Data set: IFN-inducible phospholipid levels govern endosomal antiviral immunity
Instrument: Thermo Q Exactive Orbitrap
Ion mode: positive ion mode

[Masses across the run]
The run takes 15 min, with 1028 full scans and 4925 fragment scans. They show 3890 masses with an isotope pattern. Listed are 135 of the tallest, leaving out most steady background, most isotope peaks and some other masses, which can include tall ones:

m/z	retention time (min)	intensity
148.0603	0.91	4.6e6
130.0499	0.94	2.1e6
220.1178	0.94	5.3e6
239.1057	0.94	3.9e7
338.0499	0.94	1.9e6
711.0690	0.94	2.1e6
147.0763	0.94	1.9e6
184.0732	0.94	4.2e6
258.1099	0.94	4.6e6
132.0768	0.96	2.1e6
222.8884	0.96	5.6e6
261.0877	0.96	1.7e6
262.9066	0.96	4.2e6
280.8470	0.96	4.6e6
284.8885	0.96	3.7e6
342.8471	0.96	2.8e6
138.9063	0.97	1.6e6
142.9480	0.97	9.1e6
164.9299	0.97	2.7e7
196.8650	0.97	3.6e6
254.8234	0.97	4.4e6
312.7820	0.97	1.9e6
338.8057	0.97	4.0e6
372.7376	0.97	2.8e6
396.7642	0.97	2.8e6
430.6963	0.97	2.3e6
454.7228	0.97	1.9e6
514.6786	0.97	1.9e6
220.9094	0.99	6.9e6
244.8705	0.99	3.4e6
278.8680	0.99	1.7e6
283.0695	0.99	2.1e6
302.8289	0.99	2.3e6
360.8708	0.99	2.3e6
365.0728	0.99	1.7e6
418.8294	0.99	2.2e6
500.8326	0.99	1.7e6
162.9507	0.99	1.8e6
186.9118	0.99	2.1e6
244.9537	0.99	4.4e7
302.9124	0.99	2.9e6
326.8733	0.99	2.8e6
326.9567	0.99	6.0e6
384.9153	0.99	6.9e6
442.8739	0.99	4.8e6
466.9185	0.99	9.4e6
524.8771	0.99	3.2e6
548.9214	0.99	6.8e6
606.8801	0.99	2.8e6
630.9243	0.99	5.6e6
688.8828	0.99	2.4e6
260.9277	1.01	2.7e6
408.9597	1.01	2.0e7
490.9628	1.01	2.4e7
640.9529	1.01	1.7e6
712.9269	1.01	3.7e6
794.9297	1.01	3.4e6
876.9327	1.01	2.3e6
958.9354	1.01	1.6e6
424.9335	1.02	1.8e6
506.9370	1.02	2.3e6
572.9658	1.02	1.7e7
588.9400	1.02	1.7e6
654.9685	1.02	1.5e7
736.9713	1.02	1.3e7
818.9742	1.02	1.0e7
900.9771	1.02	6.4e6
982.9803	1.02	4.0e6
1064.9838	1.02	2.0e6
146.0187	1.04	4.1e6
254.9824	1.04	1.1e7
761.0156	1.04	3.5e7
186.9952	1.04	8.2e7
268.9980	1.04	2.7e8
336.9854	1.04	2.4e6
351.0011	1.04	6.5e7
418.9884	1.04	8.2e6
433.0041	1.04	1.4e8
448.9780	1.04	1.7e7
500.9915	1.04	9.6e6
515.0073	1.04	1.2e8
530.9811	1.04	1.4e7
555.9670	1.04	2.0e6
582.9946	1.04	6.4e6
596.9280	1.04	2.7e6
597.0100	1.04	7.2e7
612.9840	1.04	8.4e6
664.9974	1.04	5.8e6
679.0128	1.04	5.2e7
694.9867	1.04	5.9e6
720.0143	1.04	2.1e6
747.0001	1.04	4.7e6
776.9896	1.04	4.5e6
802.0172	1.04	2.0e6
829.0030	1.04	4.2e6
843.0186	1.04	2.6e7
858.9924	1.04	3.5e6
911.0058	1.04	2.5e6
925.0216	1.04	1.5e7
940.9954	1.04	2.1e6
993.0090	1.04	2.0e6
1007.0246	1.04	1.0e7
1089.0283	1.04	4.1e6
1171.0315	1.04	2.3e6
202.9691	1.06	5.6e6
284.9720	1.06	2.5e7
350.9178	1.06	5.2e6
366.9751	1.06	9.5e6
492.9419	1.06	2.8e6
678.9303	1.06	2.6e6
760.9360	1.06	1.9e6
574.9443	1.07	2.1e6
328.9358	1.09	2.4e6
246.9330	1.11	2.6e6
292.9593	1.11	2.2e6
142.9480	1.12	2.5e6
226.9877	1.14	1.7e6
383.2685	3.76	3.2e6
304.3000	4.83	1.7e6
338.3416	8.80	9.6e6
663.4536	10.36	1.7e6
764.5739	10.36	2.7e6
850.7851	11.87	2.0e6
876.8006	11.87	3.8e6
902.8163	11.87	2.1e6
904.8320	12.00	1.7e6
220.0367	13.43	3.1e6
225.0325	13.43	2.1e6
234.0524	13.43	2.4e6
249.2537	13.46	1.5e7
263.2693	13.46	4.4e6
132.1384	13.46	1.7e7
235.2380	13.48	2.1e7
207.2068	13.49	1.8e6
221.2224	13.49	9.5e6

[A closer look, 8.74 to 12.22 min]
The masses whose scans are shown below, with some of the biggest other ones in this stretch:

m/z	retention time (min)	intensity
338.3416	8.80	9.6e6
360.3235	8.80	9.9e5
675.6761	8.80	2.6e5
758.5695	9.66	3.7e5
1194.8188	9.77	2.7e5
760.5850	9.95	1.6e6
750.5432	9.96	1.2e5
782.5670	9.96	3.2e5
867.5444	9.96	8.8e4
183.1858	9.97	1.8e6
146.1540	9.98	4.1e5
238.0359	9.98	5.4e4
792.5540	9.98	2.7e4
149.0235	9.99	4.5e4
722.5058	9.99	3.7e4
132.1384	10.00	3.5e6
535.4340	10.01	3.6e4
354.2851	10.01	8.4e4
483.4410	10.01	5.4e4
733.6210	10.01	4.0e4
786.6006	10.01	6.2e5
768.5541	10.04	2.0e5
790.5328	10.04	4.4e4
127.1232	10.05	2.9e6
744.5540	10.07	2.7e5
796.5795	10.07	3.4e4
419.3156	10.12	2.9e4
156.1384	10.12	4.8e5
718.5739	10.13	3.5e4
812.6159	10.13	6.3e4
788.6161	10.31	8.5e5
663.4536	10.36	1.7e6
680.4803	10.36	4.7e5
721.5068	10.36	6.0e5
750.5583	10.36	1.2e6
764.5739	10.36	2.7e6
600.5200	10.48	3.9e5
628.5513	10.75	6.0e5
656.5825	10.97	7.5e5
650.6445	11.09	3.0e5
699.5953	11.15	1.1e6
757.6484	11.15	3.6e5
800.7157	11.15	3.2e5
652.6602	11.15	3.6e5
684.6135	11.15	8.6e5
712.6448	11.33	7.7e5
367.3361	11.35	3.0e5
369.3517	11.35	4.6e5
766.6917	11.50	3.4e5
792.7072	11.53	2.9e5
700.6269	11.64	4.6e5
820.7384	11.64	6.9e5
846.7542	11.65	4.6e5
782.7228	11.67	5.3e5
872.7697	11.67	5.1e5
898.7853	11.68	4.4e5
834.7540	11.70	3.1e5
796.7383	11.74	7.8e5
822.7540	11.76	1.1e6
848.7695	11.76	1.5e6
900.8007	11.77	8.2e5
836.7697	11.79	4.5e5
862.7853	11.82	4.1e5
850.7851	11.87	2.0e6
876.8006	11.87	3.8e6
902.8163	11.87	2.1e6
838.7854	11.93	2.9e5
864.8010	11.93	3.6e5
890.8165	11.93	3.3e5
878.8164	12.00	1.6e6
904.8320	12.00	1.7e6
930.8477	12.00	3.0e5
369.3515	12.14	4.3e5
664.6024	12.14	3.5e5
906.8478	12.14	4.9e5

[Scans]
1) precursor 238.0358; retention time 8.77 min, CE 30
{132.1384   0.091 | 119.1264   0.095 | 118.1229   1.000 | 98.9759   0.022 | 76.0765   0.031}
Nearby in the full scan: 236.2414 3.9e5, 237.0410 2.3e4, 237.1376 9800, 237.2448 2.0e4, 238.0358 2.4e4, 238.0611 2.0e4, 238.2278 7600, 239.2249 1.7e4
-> No confident match or formula. The spectrum may be mixed.

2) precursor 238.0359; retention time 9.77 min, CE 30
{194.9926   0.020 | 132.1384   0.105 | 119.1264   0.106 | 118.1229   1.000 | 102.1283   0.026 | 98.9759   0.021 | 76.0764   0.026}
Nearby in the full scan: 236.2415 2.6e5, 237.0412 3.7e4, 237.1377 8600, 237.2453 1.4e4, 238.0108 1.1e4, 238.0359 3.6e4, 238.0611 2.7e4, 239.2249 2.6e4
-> No annotation. The spectrum may be mixed.

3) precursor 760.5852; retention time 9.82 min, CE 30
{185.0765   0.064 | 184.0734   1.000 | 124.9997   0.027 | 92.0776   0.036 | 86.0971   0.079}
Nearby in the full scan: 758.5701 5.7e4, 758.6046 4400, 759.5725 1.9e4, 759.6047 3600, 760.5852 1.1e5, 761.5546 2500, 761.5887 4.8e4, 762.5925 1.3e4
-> [M+H]+ of PC 34:1, C42H82NO8P (rule-based lipid annotation).
Peaks: 184.0734: C5H15NO4P+; 86.0971: C5H12N+

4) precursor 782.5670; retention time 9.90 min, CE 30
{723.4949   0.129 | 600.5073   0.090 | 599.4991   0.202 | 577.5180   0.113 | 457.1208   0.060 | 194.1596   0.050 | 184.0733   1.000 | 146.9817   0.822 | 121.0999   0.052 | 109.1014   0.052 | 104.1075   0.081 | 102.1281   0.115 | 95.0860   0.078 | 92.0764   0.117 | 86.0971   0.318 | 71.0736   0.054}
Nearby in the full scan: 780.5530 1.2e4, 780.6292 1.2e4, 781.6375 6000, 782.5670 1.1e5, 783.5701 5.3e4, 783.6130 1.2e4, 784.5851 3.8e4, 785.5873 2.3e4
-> Elutes with scan 3, and together they fit one molecule, C42H82NO8P, as [M+H]+ there and [M+Na]+ here. That would make the ion C42H82NNaO8P+.
Peaks: 723.4949: C39H73NaO8P+ (C3H9N lost); 577.5180: C35H70NaO4+; 146.9817: C2H5NaO4P+; 109.1014: C8H13+; 104.1075: C5H14NO+; 102.1281: C6H16N+; 95.0860: C7H11+; 86.0971: C5H12N+

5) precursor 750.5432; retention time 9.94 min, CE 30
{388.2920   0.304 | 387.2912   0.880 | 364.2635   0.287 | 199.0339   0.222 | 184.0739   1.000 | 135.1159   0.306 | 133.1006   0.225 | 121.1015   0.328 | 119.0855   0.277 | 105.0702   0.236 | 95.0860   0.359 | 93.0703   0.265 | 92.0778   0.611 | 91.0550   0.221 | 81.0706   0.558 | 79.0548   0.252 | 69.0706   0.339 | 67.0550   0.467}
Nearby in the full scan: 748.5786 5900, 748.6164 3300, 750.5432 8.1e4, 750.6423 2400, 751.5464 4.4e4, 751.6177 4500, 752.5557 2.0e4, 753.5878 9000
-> Best ion formula, uncertain: C43H77NO7P+. (p = 0.82).
Peaks: 387.2912: C25H39O3+; 364.2635: C18H39NO4P+; 184.0739: C5H15NO4P+; 121.1015: C9H13+; 119.0855: C9H11+; 105.0702: C8H9+; 95.0860: C7H11+; 93.0703: C7H9+; 91.0550: C7H7+; 81.0706: C6H9+; 79.0548: C6H7+; 69.0706: C5H9+; 67.0550: C5H7+

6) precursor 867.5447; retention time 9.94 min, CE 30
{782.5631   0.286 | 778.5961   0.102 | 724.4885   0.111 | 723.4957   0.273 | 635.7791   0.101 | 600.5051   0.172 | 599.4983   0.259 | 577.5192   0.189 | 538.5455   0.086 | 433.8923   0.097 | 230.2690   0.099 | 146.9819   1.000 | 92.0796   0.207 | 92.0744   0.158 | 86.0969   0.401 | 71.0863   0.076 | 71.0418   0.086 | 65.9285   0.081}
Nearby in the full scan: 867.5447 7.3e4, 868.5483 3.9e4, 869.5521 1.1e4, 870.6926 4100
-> Low-mass fragments fit 86.0969 C5H12N+, 71.0863 C5H11+.

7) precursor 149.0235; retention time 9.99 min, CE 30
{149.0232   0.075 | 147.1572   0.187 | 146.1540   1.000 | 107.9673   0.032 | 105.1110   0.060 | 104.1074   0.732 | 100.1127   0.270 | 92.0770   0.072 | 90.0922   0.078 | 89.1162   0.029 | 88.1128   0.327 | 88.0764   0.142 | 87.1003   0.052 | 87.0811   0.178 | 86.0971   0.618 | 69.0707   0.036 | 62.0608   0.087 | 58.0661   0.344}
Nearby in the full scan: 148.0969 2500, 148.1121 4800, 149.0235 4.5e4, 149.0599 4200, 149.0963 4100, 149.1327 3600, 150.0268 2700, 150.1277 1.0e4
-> Unknown.

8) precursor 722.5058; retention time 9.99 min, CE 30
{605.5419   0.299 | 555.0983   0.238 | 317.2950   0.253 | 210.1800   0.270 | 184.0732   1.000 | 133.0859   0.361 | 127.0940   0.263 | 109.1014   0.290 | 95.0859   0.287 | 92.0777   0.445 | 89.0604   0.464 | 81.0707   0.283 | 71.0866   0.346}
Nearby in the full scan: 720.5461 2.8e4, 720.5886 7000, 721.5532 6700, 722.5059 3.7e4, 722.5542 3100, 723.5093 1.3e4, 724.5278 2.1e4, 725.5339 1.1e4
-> Low-mass fragments fit 109.1014 C8H13+, 95.0859 C7H11+, 89.0604 C4H9O2+, 81.0707 C6H9+.

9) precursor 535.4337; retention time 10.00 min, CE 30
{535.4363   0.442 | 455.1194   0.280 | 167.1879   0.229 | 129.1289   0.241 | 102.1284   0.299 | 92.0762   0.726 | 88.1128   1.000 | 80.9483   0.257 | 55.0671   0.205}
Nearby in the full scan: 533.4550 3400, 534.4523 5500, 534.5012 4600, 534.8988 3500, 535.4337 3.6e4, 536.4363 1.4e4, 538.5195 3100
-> Low-mass fragments fit 102.1284 C6H16N+, 88.1128 C5H14N+.

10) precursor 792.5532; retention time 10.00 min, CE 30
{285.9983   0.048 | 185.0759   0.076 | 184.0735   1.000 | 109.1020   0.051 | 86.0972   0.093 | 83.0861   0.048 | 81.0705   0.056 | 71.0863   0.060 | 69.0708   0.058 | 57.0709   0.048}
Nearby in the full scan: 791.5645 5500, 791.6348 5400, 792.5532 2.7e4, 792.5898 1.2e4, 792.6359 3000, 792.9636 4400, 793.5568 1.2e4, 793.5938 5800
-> Ion formula C45H79NO8P+; adduct and structure open. (p = 0.99). Likely class: Glycerophospholipids.
Peaks: 184.0735: C5H15NO4P+; 109.1020: C8H13+; 86.0972: C5H12N+; 83.0861: C6H11+; 81.0705: C6H9+; 71.0863: C5H11+; 69.0708: C5H9+; 57.0709: C4H9+

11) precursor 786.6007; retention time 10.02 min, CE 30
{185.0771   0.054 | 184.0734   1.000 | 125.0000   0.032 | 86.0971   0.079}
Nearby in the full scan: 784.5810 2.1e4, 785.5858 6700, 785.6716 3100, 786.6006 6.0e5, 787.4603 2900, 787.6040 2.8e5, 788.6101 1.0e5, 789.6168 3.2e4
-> PC 36:2, C44H84NO8P, [M+H]+; phosphatidylcholine by its class-specific fragments.
Peaks: 184.0734: C5H15NO4P+; 86.0971: C5H12N+

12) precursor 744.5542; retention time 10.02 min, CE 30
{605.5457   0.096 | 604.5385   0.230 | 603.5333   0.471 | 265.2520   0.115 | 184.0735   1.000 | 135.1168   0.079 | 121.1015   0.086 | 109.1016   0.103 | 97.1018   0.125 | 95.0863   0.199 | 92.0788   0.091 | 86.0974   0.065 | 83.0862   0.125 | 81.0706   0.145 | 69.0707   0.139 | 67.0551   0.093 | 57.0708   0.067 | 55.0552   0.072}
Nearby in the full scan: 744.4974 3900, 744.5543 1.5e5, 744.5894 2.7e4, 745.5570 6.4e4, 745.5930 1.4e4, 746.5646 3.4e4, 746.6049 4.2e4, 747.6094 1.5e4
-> Ion formula C41H79NO8P+; adduct and structure open. (p = 0.99).
Peaks: 184.0735: C5H15NO4P+; 135.1168: C10H15+; 121.1015: C9H13+; 109.1016: C8H13+; 97.1018: C7H13+; 95.0863: C7H11+; 86.0974: C5H12N+; 83.0862: C6H11+; 81.0706: C6H9+; 69.0707: C5H9+; 67.0551: C5H7+; 57.0708: C4H9+; 55.0552: C4H7+

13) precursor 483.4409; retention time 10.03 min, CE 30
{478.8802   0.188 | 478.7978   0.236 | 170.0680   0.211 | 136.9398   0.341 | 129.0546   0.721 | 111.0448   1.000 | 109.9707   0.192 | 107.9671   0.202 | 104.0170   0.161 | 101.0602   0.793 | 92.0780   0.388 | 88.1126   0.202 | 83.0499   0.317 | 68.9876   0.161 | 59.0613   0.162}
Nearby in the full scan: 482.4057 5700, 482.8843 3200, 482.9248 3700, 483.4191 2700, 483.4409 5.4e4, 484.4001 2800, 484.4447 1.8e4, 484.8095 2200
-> Likely formula C30H58O4 ([M+H]+, ion C30H59O4+). (p = 0.92).
Peaks: 129.0546: C6H9O3+; 111.0448: C6H7O2+; 101.0602: C5H9O2+; 83.0499: C5H7O+
Candidates for C30H58O4 [M+H]+, with the chance of each: 16% 6-oxo-6-tetracosoxyhexanoic acid, CCCCCCCCCCCCCCCCCCCCCCCCOC(=O)CCCCC(=O)O; 10% didodecyl hexanedioate, CCCCCCCCCCCCOC(=O)CCCCC(=O)OCCCCCCCCCCCC; 74% not listed

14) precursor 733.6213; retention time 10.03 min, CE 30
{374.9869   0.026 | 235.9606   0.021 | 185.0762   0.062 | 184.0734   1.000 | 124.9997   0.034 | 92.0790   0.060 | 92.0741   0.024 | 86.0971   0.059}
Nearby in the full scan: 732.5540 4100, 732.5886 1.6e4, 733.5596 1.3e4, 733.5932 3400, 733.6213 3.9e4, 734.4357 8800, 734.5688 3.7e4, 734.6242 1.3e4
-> [M+H]+ of SM 36:0;O2, C41H85N2O6P (rule-based lipid annotation).
Peaks: 184.0734: C5H15NO4P+; 86.0971: C5H12N+

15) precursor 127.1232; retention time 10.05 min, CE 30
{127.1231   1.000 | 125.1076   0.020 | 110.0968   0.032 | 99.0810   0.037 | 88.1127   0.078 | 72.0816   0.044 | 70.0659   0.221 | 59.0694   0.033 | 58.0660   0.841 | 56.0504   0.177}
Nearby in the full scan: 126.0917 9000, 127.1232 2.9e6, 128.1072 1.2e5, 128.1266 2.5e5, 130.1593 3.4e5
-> Likely formula C7H14N2 ([M+H]+, ion C7H15N2+). (p = 0.71).
Peaks: 127.1231: C7H15N2+ (precursor); 88.1127: C5H14N+ (C2HN lost); 72.0816: C4H10N+ (C3H5N lost); 70.0659: C4H8N+ (C3H7N lost); 58.0660: C3H8N+ (C4H7N lost); 56.0504: C3H6N+ (C4H9N lost)

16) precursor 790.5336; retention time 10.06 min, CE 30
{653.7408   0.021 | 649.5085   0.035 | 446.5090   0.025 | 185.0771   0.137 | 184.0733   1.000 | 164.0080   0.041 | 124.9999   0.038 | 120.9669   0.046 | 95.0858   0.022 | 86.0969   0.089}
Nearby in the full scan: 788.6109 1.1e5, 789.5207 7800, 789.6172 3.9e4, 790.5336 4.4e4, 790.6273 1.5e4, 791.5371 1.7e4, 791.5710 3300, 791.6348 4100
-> Best ion formula, uncertain: C43H78NNaO8P+. (p = 0.77).
Peaks: 86.0969: C5H12N+

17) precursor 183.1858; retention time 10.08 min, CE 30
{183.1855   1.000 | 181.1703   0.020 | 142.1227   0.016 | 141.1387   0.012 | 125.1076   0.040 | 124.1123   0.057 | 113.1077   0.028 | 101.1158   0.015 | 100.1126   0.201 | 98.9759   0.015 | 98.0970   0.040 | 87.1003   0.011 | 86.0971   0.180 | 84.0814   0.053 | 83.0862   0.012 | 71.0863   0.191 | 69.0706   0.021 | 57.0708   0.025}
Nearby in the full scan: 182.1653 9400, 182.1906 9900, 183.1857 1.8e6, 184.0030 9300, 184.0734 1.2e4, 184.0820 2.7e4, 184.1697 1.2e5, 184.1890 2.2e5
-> Ion formula C11H23N2+; adduct and structure open. (p = 0.99).
Peaks: 183.1855: C11H23N2+ (precursor); 141.1387: C8H17N2+ (C3H6 lost); 125.1076: C7H13N2+ (C4H10 lost); 124.1123: C8H14N+ (C3H9N lost); 113.1077: C6H13N2+ (C5H10 lost); 100.1126: C6H14N+ (C5H9N lost); 98.0970: C6H12N+ (C5H11N lost); 86.0971: C5H12N+ (C6H11N lost); 84.0814: C5H10N+ (C6H13N lost); 83.0862: C6H11+; 71.0863: C5H11+; 69.0706: C5H9+; 57.0708: C4H9+

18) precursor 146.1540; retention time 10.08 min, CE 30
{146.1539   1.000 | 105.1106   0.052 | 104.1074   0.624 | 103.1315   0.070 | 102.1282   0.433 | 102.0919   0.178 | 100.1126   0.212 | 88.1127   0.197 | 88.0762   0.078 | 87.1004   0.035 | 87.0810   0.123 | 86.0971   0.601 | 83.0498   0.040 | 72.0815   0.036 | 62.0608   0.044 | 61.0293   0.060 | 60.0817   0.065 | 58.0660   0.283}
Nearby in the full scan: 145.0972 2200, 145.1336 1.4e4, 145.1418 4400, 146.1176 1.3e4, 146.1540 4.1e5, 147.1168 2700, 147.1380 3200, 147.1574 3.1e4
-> Ion formula C8H20NO+; adduct and structure open. (p = 0.93). Likely class: Organonitrogen compounds.
Peaks: 146.1539: C8H20NO+ (precursor); 104.1074: C5H14NO+ (C3H6 lost); 102.1282: C6H16N+ (C2H4O lost); 102.0919: C5H12NO+ (C3H8 lost); 100.1126: C6H14N+ (C2H6O lost); 88.1127: C5H14N+ (C3H6O lost); 88.0762: C4H10NO+ (C4H10 lost); 87.0810: C5H11O+ (C3H9N lost); 86.0971: C5H12N+ (C3H8O lost); 72.0815: C4H10N+ (C4H10O lost); 62.0608: C2H8NO+ (C6H12 lost); 60.0817: C3H10N+ (C5H10O lost); 58.0660: C3H8N+ (C5H12O lost)

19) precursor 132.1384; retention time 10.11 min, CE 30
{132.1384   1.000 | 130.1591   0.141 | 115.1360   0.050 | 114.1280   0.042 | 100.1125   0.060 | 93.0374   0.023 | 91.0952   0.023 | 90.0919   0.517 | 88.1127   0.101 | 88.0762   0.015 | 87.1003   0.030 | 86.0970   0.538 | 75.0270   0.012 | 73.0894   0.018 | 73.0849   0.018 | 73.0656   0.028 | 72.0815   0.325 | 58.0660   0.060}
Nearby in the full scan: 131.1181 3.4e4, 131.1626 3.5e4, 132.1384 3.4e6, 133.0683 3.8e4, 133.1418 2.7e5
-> Ion formula C7H18NO+; adduct and structure open. (p = 1.00).
Peaks: 132.1384: C7H18NO+ (precursor); 114.1280: C7H16N+ (H2O lost); 100.1125: C6H14N+ (CH4O lost); 90.0919: C4H12NO+ (C3H6 lost); 88.1127: C5H14N+ (C2H4O lost); 86.0970: C5H12N+ (C2H6O lost); 73.0656: C4H9O+ (C3H9N lost); 72.0815: C4H10N+ (C3H8O lost); 58.0660: C3H8N+ (C4H10O lost)

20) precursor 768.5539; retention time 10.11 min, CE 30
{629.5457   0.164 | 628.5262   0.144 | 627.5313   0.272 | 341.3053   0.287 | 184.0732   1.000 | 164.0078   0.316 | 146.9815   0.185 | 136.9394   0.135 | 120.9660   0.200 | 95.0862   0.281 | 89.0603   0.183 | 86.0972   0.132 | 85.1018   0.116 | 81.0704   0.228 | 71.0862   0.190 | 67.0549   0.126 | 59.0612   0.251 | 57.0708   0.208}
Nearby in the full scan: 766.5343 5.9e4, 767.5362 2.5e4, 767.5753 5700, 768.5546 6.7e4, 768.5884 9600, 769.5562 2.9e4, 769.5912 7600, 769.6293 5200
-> Ion formula C43H79NO8P+; adduct and structure open. (p = 0.93). Likely class: Glycerophospholipids.
Peaks: 184.0732: C5H15NO4P+; 95.0862: C7H11+; 86.0972: C5H12N+; 85.1018: C6H13+; 81.0704: C6H9+; 71.0862: C5H11+; 67.0549: C5H7+; 57.0708: C4H9+

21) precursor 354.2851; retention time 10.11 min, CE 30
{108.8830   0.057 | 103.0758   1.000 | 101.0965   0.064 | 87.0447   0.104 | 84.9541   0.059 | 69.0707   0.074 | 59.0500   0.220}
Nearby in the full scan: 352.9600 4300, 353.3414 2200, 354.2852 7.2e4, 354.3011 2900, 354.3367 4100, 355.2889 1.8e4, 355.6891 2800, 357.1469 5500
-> Likely formula C17H36O6 ([M+NH4]+, ion C17H40NO6+). (p = 0.92).
Peaks: 103.0758: C5H11O2+; 101.0965: C6H13O+; 87.0447: C4H7O2+; 69.0707: C5H9+; 59.0500: C3H7O+
Candidates for C17H36O6 [M+NH4]+, with the chance of each: 40% CCCCOCCOCCOCOCCOCCOCCCC; 60% not listed

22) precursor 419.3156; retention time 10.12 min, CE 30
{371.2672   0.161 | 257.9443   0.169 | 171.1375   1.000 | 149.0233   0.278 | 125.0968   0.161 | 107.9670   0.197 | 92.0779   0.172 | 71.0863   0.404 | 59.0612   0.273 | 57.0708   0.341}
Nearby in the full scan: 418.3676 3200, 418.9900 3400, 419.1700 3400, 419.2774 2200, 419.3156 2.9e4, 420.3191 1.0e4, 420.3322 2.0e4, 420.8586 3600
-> Ion formula C26H43O4+; adduct and structure open. A better scan would help confirm this.

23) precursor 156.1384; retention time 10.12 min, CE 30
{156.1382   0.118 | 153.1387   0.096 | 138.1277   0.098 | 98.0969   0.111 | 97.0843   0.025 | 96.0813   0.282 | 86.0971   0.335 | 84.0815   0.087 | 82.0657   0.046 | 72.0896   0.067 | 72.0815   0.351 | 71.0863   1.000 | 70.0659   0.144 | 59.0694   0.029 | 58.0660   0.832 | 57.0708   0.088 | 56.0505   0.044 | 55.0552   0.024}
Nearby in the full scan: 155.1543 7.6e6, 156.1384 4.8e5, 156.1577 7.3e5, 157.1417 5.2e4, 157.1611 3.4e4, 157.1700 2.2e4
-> Likely formula C9H17NO ([M+H]+, ion C9H18NO+). (p = 0.90).
Peaks: 156.1382: C9H18NO+ (precursor); 138.1277: C9H16N+ (H2O lost); 98.0969: C6H12N+ (C3H6O lost); 96.0813: C6H10N+ (C3H8O lost); 86.0971: C5H12N+ (C4H6O lost); 84.0815: C5H10N+ (C4H8O lost); 82.0657: C5H8N+ (C4H10O lost); 72.0815: C4H10N+ (C5H8O lost); 71.0863: C5H11+ (C4H7NO lost); 70.0659: C4H8N+ (C5H10O lost); 58.0660: C3H8N+ (C6H10O lost); 57.0708: C4H9+ (C5H9NO lost); 56.0505: C3H6N+

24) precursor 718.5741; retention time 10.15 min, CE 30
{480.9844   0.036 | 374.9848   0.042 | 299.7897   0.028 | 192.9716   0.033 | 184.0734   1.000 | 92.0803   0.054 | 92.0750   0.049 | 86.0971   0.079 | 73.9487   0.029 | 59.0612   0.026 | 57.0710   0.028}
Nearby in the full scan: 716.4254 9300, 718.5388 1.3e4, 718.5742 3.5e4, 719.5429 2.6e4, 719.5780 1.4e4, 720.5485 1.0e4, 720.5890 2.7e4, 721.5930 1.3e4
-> Lipid: PC O-32:1 (C40H80NO7P, [M+H]+). Only the total of carbons and double bonds is known.
Peaks: 184.0734: C5H15NO4P+; 86.0971: C5H12N+

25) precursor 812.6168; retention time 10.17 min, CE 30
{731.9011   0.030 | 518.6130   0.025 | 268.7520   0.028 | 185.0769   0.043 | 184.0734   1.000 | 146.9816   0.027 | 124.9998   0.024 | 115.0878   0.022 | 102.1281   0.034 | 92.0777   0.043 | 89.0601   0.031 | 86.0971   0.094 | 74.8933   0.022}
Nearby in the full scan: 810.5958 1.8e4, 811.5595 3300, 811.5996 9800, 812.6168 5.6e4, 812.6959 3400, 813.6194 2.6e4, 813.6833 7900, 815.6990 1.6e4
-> [M+H]+ of PC 38:3, C46H86NO8P. (p = 0.94).
Peaks: 184.0734: C5H15NO4P+; 86.0971: C5H12N+

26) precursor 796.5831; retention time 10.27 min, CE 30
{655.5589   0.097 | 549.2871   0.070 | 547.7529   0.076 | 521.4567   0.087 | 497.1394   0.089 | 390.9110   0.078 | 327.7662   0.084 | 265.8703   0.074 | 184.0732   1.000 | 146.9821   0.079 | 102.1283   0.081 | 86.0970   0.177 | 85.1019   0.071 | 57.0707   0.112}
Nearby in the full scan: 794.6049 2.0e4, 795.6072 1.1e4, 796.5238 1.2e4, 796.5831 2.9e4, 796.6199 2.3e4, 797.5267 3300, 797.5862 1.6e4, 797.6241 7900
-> Ion formula C45H83NO8P+; adduct and structure open. (p = 1.00). Likely class: Glycerophospholipids.
Peaks: 184.0732: C5H15NO4P+; 102.1283: C6H16N+; 86.0970: C5H12N+; 85.1019: C6H13+; 57.0707: C4H9+

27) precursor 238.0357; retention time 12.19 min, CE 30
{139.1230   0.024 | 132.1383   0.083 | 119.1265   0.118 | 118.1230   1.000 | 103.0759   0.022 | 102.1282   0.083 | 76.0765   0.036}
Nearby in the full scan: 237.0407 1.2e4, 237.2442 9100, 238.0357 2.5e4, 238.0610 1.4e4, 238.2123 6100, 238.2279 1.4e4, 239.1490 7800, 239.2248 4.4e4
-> Unassigned. The spectrum may be mixed.

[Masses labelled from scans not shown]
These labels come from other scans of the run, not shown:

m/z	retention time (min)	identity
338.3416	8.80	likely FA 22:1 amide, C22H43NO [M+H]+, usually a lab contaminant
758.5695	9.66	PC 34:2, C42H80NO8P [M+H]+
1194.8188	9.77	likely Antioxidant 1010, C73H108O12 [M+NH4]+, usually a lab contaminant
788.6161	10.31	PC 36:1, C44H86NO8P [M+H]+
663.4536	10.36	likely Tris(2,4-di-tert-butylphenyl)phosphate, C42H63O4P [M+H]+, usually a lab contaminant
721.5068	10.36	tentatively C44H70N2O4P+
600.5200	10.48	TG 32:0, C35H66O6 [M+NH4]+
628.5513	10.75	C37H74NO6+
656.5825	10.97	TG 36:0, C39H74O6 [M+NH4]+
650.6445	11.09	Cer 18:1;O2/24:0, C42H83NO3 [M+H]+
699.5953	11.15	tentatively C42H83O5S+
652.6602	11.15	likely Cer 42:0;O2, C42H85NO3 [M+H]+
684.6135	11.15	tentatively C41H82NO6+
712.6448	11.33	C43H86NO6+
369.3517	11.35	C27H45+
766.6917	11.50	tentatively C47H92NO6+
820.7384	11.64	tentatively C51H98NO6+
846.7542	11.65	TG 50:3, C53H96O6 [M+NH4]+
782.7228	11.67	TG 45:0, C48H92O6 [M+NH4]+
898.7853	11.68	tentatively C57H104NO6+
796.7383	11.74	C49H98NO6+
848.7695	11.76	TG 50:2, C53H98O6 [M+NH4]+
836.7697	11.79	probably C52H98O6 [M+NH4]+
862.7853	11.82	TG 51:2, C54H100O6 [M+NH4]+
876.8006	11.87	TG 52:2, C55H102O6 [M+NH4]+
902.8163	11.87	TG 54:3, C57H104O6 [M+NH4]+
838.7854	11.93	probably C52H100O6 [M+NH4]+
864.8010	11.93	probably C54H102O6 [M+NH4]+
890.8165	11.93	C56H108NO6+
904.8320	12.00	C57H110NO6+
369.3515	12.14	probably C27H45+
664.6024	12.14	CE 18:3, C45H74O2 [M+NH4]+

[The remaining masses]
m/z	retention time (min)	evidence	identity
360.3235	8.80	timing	probably [M+Na]+ of the molecule that gives 338.3416 (likely FA 22:1 amide), usually a lab contaminant
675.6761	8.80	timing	probably [2M+H]+ of the molecule that gives 338.3416 (likely FA 22:1 amide), usually a lab contaminant
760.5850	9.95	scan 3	PC 34:1, C42H82NO8P [M+H]+
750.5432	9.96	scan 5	tentatively C43H77NO7P+
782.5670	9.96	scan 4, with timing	probably [M+Na]+ of the molecule that gives 760.5850 (PC 34:1)
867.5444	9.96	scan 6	not assigned
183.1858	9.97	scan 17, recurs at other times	C11H23N2+ (perhaps background, or a peak's tail)
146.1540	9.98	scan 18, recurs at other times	C8H20NO+ (perhaps background, or a peak's tail)
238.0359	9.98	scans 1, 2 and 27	not assigned
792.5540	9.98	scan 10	C45H79NO8P+
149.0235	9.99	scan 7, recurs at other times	not assigned (perhaps background, or a peak's tail)
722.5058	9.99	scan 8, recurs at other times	not assigned (perhaps background, or a peak's tail)
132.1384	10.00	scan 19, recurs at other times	C7H18NO+ (perhaps background, or a peak's tail)
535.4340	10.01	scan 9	not assigned
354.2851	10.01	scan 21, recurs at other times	probably C17H36O6 [M+NH4]+ (perhaps background, or a peak's tail)
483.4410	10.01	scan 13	probably C30H58O4 [M+H]+
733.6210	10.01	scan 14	SM 36:0;O2, C41H85N2O6P [M+H]+
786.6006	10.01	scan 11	PC 36:2, C44H84NO8P [M+H]+
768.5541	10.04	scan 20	C43H79NO8P+
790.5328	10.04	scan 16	tentatively C43H78NNaO8P+
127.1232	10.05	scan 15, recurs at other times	probably C7H14N2 [M+H]+ (perhaps background, or a peak's tail)
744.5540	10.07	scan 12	C41H79NO8P+
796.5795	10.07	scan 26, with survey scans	probably an isotope peak of 794.5694, and not the ion that its scan alone suggests
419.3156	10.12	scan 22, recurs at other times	probably C26H43O4+ (perhaps background, or a peak's tail)
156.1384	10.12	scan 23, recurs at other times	probably C9H17NO [M+H]+ (perhaps background, or a peak's tail)
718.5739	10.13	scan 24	PC O-32:1, C40H80NO7P [M+H]+
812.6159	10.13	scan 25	PC 38:3, C46H86NO8P [M+H]+
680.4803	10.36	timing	probably [M+NH4]+ of the molecule that gives 663.4536 (likely Tris(2,4-di-tert-butylphenyl)phosphate), usually a lab contaminant
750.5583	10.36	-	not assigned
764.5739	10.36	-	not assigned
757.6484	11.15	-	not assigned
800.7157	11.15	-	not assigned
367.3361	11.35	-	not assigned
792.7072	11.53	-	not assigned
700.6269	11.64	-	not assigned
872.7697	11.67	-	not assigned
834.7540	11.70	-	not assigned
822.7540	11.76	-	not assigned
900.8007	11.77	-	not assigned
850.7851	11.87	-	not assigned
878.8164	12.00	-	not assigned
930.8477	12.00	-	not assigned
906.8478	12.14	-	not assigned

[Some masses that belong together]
- At 8.80 min, 3 masses probably come from one molecule, likely FA 22:1 amide (C22H43NO), usually a lab contaminant: 338.3416 [M+H]+, 360.3235 [M+Na]+ and 675.6761 [2M+H]+.
- At 9.95 min, 2 masses probably come from one molecule, PC 34:1 (C42H82NO8P): 760.5850 [M+H]+ and 782.5670 [M+Na]+.
- At 10.36 min, 2 masses probably come from one molecule, likely Tris(2,4-di-tert-butylphenyl)phosphate (C42H63O4P), usually a lab contaminant: 663.4536 [M+H]+ and 680.4803 [M+NH4]+.